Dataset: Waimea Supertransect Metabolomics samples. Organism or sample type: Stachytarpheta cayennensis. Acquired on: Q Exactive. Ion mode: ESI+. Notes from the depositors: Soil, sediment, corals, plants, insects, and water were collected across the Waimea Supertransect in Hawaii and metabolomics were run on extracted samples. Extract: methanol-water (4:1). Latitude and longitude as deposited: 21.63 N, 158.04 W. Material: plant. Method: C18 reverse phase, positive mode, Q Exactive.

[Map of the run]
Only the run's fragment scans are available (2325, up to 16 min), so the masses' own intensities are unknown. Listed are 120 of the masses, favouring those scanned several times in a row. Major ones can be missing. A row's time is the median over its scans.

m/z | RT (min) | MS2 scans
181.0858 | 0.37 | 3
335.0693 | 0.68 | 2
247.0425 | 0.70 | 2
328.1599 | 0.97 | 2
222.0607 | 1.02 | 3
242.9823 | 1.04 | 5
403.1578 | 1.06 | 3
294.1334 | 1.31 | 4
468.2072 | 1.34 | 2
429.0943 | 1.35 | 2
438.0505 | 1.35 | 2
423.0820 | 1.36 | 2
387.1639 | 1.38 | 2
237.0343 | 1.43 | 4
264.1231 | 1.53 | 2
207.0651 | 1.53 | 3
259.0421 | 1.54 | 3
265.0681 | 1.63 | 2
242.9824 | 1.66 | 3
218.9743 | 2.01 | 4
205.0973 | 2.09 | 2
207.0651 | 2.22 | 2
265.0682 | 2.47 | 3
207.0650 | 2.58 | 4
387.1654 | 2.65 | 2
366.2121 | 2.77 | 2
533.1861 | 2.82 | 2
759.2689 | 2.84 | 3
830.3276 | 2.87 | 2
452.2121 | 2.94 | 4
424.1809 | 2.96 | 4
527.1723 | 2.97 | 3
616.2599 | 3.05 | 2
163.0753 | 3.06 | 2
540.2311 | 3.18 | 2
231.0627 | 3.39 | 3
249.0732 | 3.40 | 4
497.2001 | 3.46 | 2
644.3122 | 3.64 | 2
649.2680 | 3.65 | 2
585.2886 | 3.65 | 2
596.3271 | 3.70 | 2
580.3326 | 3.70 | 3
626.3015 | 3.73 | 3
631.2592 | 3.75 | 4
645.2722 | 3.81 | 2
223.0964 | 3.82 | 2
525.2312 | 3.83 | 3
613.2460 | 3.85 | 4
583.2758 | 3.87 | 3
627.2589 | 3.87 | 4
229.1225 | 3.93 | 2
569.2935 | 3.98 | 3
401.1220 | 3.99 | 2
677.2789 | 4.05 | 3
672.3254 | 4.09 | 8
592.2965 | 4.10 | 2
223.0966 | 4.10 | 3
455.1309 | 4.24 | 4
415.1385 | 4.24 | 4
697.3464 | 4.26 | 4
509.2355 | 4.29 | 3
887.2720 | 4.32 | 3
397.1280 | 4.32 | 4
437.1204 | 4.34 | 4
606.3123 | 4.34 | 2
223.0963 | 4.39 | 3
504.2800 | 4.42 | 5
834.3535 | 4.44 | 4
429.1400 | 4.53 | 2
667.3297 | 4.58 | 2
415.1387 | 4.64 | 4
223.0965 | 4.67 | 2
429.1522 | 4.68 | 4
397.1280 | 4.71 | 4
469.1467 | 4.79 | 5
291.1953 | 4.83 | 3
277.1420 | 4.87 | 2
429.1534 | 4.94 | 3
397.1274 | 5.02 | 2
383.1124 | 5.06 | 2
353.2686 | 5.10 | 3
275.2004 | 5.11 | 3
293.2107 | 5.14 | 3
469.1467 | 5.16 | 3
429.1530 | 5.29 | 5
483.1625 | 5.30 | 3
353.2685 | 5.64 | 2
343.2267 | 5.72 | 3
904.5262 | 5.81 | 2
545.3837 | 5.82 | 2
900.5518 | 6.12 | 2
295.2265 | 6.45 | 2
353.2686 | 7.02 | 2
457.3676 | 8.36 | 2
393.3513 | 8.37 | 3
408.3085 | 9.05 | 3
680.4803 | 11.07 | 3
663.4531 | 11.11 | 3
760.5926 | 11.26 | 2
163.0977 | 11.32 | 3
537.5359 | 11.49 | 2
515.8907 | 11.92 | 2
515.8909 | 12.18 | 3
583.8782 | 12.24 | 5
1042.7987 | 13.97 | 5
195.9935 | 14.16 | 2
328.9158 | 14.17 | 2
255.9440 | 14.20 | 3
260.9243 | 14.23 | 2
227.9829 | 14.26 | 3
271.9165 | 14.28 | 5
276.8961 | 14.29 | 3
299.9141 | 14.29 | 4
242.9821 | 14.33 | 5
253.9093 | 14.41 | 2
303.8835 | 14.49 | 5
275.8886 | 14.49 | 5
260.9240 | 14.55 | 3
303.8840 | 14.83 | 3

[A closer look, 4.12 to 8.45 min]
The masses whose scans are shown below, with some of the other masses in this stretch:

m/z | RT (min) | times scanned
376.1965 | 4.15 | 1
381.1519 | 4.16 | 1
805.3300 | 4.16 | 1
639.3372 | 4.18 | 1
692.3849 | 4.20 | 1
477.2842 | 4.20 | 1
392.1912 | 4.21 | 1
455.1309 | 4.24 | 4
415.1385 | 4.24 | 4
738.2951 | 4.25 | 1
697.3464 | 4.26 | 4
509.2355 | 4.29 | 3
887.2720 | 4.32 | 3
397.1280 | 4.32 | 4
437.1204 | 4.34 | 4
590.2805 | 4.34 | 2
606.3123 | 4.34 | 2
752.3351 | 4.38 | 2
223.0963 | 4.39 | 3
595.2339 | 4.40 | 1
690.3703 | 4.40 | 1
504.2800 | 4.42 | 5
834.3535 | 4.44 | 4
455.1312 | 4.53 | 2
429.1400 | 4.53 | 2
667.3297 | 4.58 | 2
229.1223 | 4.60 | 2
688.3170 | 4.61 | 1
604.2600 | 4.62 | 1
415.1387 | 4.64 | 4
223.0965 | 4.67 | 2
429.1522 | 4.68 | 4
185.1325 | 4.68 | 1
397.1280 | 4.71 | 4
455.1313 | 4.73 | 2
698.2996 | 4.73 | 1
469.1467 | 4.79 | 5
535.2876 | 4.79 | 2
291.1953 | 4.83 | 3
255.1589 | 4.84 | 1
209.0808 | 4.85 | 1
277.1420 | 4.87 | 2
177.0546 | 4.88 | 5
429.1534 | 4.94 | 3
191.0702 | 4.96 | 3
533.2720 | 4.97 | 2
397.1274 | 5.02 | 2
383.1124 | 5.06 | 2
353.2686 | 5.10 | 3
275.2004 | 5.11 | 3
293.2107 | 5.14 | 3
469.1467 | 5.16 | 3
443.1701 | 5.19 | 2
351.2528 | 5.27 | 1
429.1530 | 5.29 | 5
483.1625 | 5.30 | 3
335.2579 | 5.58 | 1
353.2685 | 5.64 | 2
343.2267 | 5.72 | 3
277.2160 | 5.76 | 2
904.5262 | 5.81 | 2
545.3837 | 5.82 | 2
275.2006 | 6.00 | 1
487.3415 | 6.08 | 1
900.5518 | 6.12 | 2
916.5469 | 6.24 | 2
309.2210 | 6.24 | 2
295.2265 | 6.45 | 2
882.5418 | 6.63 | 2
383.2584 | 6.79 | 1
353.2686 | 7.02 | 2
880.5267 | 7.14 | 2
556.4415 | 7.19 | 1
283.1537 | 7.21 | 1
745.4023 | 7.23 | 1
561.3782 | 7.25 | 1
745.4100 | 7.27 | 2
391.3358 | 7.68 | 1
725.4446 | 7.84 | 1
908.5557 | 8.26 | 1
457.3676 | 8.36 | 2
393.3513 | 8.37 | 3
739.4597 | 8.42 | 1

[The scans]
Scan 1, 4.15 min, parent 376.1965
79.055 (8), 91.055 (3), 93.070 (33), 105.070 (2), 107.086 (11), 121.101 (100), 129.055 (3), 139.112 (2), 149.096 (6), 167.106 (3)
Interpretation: Likely formula C17H26O8 ([M+NH4]+, ion C17H30NO8+). Estimated probability 0.98.
Assigned peaks: m/z 149.096 C10H13O+ | m/z 121.101 C9H13+ | m/z 107.086 C8H11+ | m/z 93.070 C7H9+ | m/z 79.055 C6H7+

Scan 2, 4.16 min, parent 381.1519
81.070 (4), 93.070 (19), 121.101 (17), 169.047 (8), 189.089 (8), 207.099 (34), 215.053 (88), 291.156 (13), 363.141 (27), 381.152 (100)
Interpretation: Comes out with scan 1, and together they fit one molecule, C17H26O8, as [M+NH4]+ there and [M+Na]+ here. The ion is then C17H26NaO8+.
Assigned peaks: m/z 381.152 precursor | m/z 363.141 C17H24NaO7+ loss of H2O | m/z 291.156 C15H24NaO4+ loss of C2H2O4 | m/z 215.053 C7H12NaO6+ | m/z 207.099 C10H16NaO3+ | m/z 189.089 C10H14NaO2+ | m/z 169.047 C6H10NaO4+ | m/z 121.101 C9H13+ | m/z 93.070 C7H9+ | m/z 81.070 C6H9+

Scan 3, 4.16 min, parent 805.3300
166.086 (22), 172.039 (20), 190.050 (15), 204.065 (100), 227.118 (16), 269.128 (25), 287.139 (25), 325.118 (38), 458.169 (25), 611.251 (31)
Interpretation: [M+H]+ of C41H48N4O13; probably Ep-PxB-5, C=CC1=C(C)C(=Cc2[nH]c(C3c4[nH]c(Cc5[nH]c(C=O)c(C)c5CCOC5OC(CO)C(O)C(O)C5O)c(C)c4C(=O)C3C(=O)OC)c(CCC(=O)O)c2C)NC1=O or a near isomer. Estimated probability 0.70. Class: Tetrapyrroles and derivatives.
Assigned peaks: m/z 458.169 C23H26N2O8+• | m/z 325.118 C18H17N2O4+ | m/z 287.139 C16H19N2O3+ | m/z 269.128 C16H17N2O2+ | m/z 227.118 C14H15N2O+ | m/z 204.065 C11H10NO3+ | m/z 190.050 C10H8NO3+ | m/z 172.039 C10H6NO2+ | m/z 166.086 C9H12NO2+

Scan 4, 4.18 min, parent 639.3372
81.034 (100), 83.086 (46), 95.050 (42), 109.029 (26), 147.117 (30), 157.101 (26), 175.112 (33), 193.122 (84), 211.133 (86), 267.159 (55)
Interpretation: Small ions: 157.101 C12H13+, 147.117 C11H15+, 109.029 C6H5O2+, 95.050 C6H7O+.

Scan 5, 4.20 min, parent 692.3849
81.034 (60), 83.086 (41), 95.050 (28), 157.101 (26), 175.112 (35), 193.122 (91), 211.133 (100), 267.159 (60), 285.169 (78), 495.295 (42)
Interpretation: Likely the lipid MGDG 24:4;O4 (C33H54O14, [M+NH4]+). Estimated probability 0.73.
Assigned peaks: m/z 495.295 C27H43O8+ | m/z 285.169 C15H25O5+ | m/z 267.159 C15H23O4+ | m/z 211.133 C12H19O3+ | m/z 193.122 C12H17O2+ | m/z 175.112 C12H15O+ | m/z 157.101 C12H13+ | m/z 95.050 C6H7O+ | m/z 83.086 C6H11+ | m/z 81.034 C5H5O+

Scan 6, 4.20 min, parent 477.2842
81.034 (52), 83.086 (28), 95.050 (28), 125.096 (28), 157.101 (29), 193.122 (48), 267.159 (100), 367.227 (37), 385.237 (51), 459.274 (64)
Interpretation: Composition C27H41O7+; not identified further. Estimated probability 0.95.
Assigned peaks: m/z 459.274 C27H39O6+ loss of H2O | m/z 385.237 C24H33O4+ loss of C3H8O3 | m/z 367.227 C24H31O3+ | m/z 267.159 C15H23O4+ | m/z 193.122 C12H17O2+ | m/z 157.101 C12H13+ | m/z 125.096 C8H13O+ | m/z 95.050 C6H7O+ | m/z 83.086 C6H11+ | m/z 81.034 C5H5O+

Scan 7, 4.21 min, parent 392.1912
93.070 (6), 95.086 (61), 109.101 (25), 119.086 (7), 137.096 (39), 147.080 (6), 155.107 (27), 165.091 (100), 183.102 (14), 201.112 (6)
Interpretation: Likely formula C17H26O9 ([M+NH4]+, ion C17H30NO9+). Estimated probability 0.86.
Assigned peaks: m/z 201.112 C10H17O4+ | m/z 183.102 C10H15O3+ | m/z 165.091 C10H13O2+ | m/z 155.107 C9H15O2+ | m/z 147.080 C10H11O+ | m/z 137.096 C9H13O+ | m/z 119.086 C9H11+ | m/z 109.101 C8H13+ | m/z 95.086 C7H11+ | m/z 93.070 C7H9+

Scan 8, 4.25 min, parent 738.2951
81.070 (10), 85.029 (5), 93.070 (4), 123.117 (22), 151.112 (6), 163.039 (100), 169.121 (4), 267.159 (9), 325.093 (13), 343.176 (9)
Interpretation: Formula candidates: C35H48NO16+ 0.13. Small ions: 151.112 C10H15O+, 123.117 C9H15+, 81.070 C6H9+.

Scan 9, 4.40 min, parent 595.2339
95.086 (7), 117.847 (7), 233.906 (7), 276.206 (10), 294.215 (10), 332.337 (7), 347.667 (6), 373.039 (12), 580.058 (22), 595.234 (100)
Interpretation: Composition C27H40NaO13+; not identified further. A better scan would help confirm this.

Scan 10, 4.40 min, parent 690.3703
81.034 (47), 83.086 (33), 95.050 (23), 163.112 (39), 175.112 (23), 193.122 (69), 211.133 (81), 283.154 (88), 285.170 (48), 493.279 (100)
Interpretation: A weak lead: MGDG 24:5;O4, C33H52O14, [M+NH4]+. Estimated probability 0.51.
Assigned peaks: m/z 493.279 C27H41O8+ | m/z 285.170 C15H25O5+ | m/z 283.154 C15H23O5+ | m/z 211.133 C12H19O3+ | m/z 193.122 C12H17O2+ | m/z 175.112 C12H15O+ | m/z 163.112 C11H15O+ | m/z 95.050 C6H7O+ | m/z 83.086 C6H11+ | m/z 81.034 C5H5O+

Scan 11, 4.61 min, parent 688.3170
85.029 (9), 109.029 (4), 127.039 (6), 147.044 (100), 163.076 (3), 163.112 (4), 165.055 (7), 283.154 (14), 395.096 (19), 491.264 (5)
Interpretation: Likely formula C32H46O15 ([M+NH4]+, ion C32H50NO15+). Estimated probability 0.88.
Assigned peaks: m/z 491.264 C27H39O8+ | m/z 283.154 C15H23O5+ | m/z 165.055 C9H9O3+ | m/z 163.112 C11H15O+ | m/z 147.044 C9H7O2+ | m/z 127.039 C6H7O3+ | m/z 109.029 C6H5O2+ | m/z 85.029 C4H5O2+

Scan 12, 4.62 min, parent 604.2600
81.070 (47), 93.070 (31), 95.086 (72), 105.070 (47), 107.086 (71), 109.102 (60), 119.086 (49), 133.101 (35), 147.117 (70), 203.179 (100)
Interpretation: Likely formula C27H38O14 ([M+NH4]+, ion C27H42NO14+). Estimated probability 0.78.
Assigned peaks: m/z 203.179 C15H23+ | m/z 147.117 C11H15+ | m/z 133.101 C10H13+ | m/z 119.086 C9H11+ | m/z 109.102 C8H13+ | m/z 107.086 C8H11+ | m/z 105.070 C8H9+ | m/z 95.086 C7H11+ | m/z 93.070 C7H9+ | m/z 81.070 C6H9+

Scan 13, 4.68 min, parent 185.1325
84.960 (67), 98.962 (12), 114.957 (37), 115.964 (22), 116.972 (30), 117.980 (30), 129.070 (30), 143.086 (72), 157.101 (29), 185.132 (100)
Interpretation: Tentative composition C14H17+. May be an in-source fragment.

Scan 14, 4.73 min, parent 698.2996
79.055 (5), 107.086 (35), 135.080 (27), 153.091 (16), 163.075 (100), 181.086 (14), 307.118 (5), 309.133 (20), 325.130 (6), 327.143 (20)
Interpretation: Tentative composition C33H48NO15+. Estimated probability 0.66.
Assigned peaks: m/z 327.143 C16H23O7+ | m/z 309.133 C16H21O6+ | m/z 307.118 C16H19O6+ | m/z 181.086 C10H13O3+ | m/z 163.075 C10H11O2+ | m/z 153.091 C9H13O2+ | m/z 135.080 C9H11O+ | m/z 107.086 C8H11+ | m/z 79.055 C6H7+

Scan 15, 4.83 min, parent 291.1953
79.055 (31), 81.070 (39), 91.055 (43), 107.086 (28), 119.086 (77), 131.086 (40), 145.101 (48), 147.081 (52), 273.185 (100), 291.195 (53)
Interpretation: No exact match. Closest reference: FA 18:2;O3 ([M+H-2H2O]+ 293.2111), shifted by -2.0157 (-H2). 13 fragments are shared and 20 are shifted. Ion formula C18H27O3+. The formula is firmer than the structure.
Assigned peaks: m/z 291.195 precursor | m/z 273.185 C18H25O2+ loss of H2O | m/z 147.081 C10H11O+ | m/z 145.101 C11H13+ | m/z 131.086 C10H11+ | m/z 119.086 C9H11+ | m/z 107.086 C8H11+ | m/z 91.055 C7H7+ | m/z 81.070 C6H9+ | m/z 79.055 C6H7+

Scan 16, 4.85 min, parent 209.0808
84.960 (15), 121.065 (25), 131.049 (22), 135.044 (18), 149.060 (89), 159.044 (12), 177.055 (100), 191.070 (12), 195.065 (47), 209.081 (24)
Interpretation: Composition C11H13O4+; not identified further. Estimated probability 1.00.
Assigned peaks: m/z 209.081 precursor | m/z 195.065 C10H11O4+ loss of CH2 | m/z 191.070 C11H11O3+ loss of H2O | m/z 177.055 C10H9O3+ loss of CH4O | m/z 159.044 C10H7O2+ | m/z 149.060 C9H9O2+ loss of C2H4O2 | m/z 135.044 C8H7O2+ loss of C3H6O2 | m/z 131.049 C9H7O+ loss of C2H6O3 | m/z 121.065 C8H9O+ loss of C3H4O3

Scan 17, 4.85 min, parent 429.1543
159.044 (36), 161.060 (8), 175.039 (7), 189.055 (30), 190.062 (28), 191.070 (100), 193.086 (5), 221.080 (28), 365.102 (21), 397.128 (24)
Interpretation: Likely formula C23H24O8 ([M+H]+, ion C23H25O8+). Estimated probability 0.88.
Ranked candidates for C23H24O8 [M+H]+: COC(=O)C=Cc1ccc(OCOc2ccc(C=CC(=O)OC)cc2OC)c(OC)c1 (0.18) | COC(=O)C=Cc1cc(OC)c2c(c1)C(C(=O)OC)C(c1ccc(OC)c(OC)c1)O2 (0.07) | not listed (0.75)
Assigned peaks: m/z 397.128 C22H21O7+ loss of CH4O | m/z 365.102 C21H17O6+ | m/z 221.080 C12H13O4+ | m/z 193.086 C11H13O3+ | m/z 191.070 C11H11O3+ | m/z 190.062 C11H10O3+• | m/z 189.055 C11H9O3+ | m/z 175.039 C10H7O3+ | m/z 161.060 C10H9O2+ | m/z 159.044 C10H7O2+

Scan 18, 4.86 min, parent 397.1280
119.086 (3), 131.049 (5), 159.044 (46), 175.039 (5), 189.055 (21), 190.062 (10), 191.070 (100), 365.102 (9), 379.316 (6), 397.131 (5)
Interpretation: Composition C22H21O7+; not identified further. Estimated probability 0.99.
Assigned peaks: m/z 397.131 precursor | m/z 365.102 C21H17O6+ loss of CH4O | m/z 191.070 C11H11O3+ | m/z 190.062 C11H10O3+• | m/z 189.055 C11H9O3+ | m/z 175.039 C10H7O3+ | m/z 159.044 C10H7O2+ | m/z 131.049 C9H7O+

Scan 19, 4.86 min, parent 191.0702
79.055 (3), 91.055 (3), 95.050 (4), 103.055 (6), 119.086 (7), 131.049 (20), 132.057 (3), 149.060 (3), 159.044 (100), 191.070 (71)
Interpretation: Level 3: related to the [M+H-H2O]+ ion of Sinapyl alcohol, COc1cc(C=CCO)cc(OC)c1O, with -H2 (-2.0157 Da). (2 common, 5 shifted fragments) Ion formula C11H11O3+. The scaffold is a hypothesis.
Assigned peaks: m/z 191.070 precursor | m/z 159.044 C10H7O2+ loss of CH4O | m/z 149.060 C9H9O2+ loss of C2H2O | m/z 131.049 C9H7O+ loss of C2H4O2 | m/z 119.086 C9H11+ loss of C2O3 | m/z 103.055 C8H7+ loss of C3H4O3 | m/z 95.050 C6H7O+ loss of C5H4O2 | m/z 91.055 C7H7+ | m/z 79.055 C6H7+

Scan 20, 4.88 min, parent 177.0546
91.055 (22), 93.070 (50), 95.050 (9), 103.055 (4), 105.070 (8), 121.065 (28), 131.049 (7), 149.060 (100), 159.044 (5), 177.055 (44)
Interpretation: Composition C10H9O3+; not identified further. Estimated probability 1.00. Class: Benzofurans.
Assigned peaks: m/z 177.055 precursor | m/z 159.044 C10H7O2+ loss of H2O | m/z 149.060 C9H9O2+ loss of CO | m/z 131.049 C9H7O+ loss of CH2O2 | m/z 121.065 C8H9O+ loss of C2O2 | m/z 105.070 C8H9+ loss of C2O3 | m/z 103.055 C8H7+ loss of C2H2O3 | m/z 95.050 C6H7O+ loss of C4H2O2 | m/z 93.070 C7H9+ loss of C3O3 | m/z 91.055 C7H7+ loss of C3H2O3

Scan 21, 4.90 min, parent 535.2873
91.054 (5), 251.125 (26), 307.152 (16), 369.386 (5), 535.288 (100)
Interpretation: Composition C27H44NaO9+; not identified further. Estimated probability 0.93.
Ranked candidates for C27H44O9 [M+Na]+: CC(=O)OCCCCCCCC=CC(=O)OCC(O)COC(=O)C=CCCCCCCCOC(C)=O (0.10) | not listed (0.90)
Assigned peaks: m/z 535.288 precursor | m/z 307.152 C15H24NaO5+ | m/z 251.125 C12H20NaO4+ | m/z 91.054 C7H7+

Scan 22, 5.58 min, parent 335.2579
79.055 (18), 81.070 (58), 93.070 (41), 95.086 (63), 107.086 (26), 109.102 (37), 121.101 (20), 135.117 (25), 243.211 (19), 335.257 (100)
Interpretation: A weak lead: MG 18:3, C21H36O4, [M+H-H2O]+. Estimated probability 0.69.
Assigned peaks: m/z 335.257 precursor | m/z 243.211 C18H27+ loss of C3H8O3 | m/z 135.117 C10H15+ | m/z 121.101 C9H13+ | m/z 109.102 C8H13+ | m/z 107.086 C8H11+ | m/z 95.086 C7H11+ | m/z 93.070 C7H9+ | m/z 81.070 C6H9+ | m/z 79.055 C6H7+

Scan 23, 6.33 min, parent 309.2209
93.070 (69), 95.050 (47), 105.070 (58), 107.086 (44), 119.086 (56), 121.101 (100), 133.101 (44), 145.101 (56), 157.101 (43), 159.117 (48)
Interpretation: Composition C22H29O+; not identified further. A better scan would help confirm this. Estimated probability 0.95.
Assigned peaks: m/z 159.117 C12H15+ | m/z 157.101 C12H13+ | m/z 145.101 C11H13+ | m/z 133.101 C10H13+ | m/z 121.101 C9H13+ | m/z 119.086 C9H11+ | m/z 107.086 C8H11+ | m/z 105.070 C8H9+ | m/z 95.050 C6H7O+ | m/z 93.070 C7H9+

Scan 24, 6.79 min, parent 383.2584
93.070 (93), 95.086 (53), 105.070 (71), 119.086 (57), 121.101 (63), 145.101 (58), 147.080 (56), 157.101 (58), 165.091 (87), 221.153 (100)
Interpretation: Likely formula C25H34O3 ([M+H]+, ion C25H35O3+). Estimated probability 0.73.
Ranked candidates for C25H34O3 [M+H]+: 5,6-epoxy-3-hydroxy-5,6-dihydro-12'-apo-beta-caroten-12'-al, CC(C=O)=CC=CC=C(C)C=CC=C(C)C=CC12OC1(C)CC(O)CC2(C)C (0.25) | CC(C=O)=CC=CC=C(C)C=CC=C(C)C=C=C1C(C)(C)CC(O)CC1(C)O (0.04) | CC(C=CC=C(C)C=CC1=C(C)C(=O)C(O)CC1(C)C)=CC=CC=C(C)CO (in silico) (0.03) | not listed (0.68)
Assigned peaks: m/z 221.153 C14H21O2+ | m/z 165.091 C10H13O2+ | m/z 157.101 C12H13+ | m/z 147.080 C10H11O+ | m/z 145.101 C11H13+ | m/z 121.101 C9H13+ | m/z 119.086 C9H11+ | m/z 105.070 C8H9+ | m/z 95.086 C7H11+ | m/z 93.070 C7H9+

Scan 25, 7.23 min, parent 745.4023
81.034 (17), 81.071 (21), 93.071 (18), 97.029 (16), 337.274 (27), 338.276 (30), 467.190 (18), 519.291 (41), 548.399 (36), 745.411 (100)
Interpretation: No confident match or formula.

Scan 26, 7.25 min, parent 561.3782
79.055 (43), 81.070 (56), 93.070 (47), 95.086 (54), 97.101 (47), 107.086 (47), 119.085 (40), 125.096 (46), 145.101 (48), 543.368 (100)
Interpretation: Likely formula C33H52O7 ([M+H]+, ion C33H53O7+). Estimated probability 0.72.
Assigned peaks: m/z 543.368 C33H51O6+ loss of H2O | m/z 145.101 C11H13+ | m/z 125.096 C8H13O+ | m/z 119.085 C9H11+ | m/z 107.086 C8H11+ | m/z 97.101 C7H13+ | m/z 95.086 C7H11+ | m/z 93.070 C7H9+ | m/z 81.070 C6H9+ | m/z 79.055 C6H7+

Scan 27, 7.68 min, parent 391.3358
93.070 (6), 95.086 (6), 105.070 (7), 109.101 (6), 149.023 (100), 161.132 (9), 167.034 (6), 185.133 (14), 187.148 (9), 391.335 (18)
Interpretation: Small ions: 161.132 C12H17+, 109.101 C8H13+, 105.070 C8H9+, 95.086 C7H11+, 93.070 C7H9+.

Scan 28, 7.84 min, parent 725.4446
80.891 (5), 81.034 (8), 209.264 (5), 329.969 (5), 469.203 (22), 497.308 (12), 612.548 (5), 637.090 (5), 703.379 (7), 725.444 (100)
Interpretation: Tentative composition C37H66NaO12+. A better scan would help confirm this.

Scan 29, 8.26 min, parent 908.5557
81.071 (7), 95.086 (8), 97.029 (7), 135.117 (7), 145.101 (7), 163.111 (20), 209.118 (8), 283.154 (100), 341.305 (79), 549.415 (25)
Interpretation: Likely formula C45H78O17 ([M+NH4]+, ion C45H82NO17+). Estimated probability 0.76.
Assigned peaks: m/z 549.415 C33H57O6+ | m/z 341.305 C21H41O3+ | m/z 283.154 C15H23O5+ | m/z 209.118 C12H17O3+ | m/z 163.111 C11H15O+ | m/z 145.101 C11H13+ | m/z 135.117 C10H15+ | m/z 97.029 C5H5O2+ | m/z 95.086 C7H11+ | m/z 81.071 C6H9+

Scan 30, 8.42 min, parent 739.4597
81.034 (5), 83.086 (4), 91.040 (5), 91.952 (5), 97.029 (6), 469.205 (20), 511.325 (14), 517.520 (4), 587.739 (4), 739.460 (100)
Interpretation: Small ions: 97.029 C5H5O2+, 81.034 C5H5O+.

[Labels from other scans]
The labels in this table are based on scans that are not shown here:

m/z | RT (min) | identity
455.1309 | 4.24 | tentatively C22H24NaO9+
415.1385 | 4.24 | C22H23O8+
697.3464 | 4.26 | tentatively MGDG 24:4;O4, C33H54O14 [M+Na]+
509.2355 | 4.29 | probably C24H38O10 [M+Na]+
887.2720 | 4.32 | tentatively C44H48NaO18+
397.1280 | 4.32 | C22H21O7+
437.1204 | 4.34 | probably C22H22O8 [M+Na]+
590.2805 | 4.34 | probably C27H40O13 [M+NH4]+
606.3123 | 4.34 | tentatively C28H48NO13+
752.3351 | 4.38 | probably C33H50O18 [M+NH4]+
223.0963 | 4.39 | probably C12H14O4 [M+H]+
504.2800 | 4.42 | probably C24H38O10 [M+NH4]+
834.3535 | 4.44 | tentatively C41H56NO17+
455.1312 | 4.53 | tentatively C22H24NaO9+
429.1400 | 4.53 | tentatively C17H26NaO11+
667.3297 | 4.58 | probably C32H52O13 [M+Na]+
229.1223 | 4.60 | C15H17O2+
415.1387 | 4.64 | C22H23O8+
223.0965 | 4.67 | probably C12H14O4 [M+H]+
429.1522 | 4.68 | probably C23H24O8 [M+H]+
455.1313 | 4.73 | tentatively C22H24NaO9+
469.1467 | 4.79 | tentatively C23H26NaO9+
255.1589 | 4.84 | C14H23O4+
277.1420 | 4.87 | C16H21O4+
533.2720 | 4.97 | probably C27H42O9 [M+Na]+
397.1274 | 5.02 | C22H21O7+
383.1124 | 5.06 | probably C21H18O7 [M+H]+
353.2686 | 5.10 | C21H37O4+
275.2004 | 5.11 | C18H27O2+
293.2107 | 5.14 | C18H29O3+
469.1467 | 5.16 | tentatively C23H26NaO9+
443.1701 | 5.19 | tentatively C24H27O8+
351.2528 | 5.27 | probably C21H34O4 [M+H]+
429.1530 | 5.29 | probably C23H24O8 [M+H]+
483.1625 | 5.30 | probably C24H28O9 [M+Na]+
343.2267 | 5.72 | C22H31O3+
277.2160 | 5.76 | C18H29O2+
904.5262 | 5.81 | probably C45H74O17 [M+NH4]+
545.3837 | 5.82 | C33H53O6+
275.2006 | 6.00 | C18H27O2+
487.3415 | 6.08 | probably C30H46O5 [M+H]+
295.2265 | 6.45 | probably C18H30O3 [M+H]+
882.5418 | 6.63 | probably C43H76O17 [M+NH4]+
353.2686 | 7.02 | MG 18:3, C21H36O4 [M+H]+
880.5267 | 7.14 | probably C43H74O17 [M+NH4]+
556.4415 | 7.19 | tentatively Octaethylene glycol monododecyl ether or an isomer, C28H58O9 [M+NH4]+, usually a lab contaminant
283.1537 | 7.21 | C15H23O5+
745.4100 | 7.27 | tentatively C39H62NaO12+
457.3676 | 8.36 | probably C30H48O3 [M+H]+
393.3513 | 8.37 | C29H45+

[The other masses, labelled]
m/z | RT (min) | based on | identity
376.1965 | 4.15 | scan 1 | probably C17H26O8 [M+NH4]+
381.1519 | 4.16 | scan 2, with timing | probably [M+Na]+ of the molecule that gives 376.1965 (C17H26O8)
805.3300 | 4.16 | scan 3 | likely Ep-PxB-5 or an isomer, C41H48N4O13 [M+H]+
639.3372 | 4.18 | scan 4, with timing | probably [M+H-2H2O]+ of the molecule that gives 692.3849 (likely MGDG 24:4;O4)
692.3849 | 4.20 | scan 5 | likely MGDG 24:4;O4, C33H54O14 [M+NH4]+
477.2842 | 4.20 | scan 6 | C27H41O7+
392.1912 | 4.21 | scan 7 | probably C17H26O9 [M+NH4]+
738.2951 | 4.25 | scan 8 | no label
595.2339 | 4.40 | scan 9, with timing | probably [M+Na]+ of the molecule that gives 590.2805 (C27H40O13)
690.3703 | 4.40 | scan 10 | tentatively MGDG 24:5;O4, C33H52O14 [M+NH4]+
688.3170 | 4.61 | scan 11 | probably C32H46O15 [M+NH4]+
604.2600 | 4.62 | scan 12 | probably C27H38O14 [M+NH4]+
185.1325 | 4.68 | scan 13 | tentatively C14H17+
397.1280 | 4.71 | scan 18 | C22H21O7+
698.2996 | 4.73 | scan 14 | tentatively C33H48NO15+
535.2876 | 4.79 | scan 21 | C27H44NaO9+
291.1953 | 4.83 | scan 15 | C18H27O3+
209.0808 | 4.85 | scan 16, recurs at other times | C11H13O4+ (perhaps background, or a peak's tail)
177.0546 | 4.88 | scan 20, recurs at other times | C10H9O3+ (perhaps background, or a peak's tail)
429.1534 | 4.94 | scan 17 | probably C23H24O8 [M+H]+
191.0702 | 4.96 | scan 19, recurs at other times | C11H11O3+ (perhaps background, or a peak's tail)
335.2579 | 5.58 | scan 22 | tentatively MG 18:3, C21H36O4 [M+H-H2O]+
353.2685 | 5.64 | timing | probably [M+H]+ of the molecule that gives 335.2579 (tentatively MG 18:3)
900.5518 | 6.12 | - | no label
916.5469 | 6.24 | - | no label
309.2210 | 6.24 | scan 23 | probably C22H29O+
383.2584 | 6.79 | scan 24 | probably C25H34O3 [M+H]+
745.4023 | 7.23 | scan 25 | no label
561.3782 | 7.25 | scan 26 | probably C33H52O7 [M+H]+
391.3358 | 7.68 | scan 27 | no label
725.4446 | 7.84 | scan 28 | tentatively C37H66NaO12+
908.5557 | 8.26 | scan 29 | probably C45H78O17 [M+NH4]+
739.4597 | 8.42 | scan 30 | no label

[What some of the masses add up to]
- At 4.15 min, 2 masses probably come from one molecule, C17H26O8: 376.1965 [M+NH4]+ and 381.1519 [M+Na]+.
- At 4.20 min, 2 masses probably come from one molecule, likely MGDG 24:4;O4 (C33H54O14): 692.3849 [M+NH4]+ and 639.3372 [M+H-2H2O]+.
- At 4.34 min, 2 masses probably come from one molecule, C27H40O13: 590.2805 [M+NH4]+ and 595.2339 [M+Na]+.
- At 5.58 min, 2 masses probably come from one molecule, tentatively MG 18:3 (C21H36O4): 335.2579 [M+H-H2O]+ and 353.2685 [M+H]+.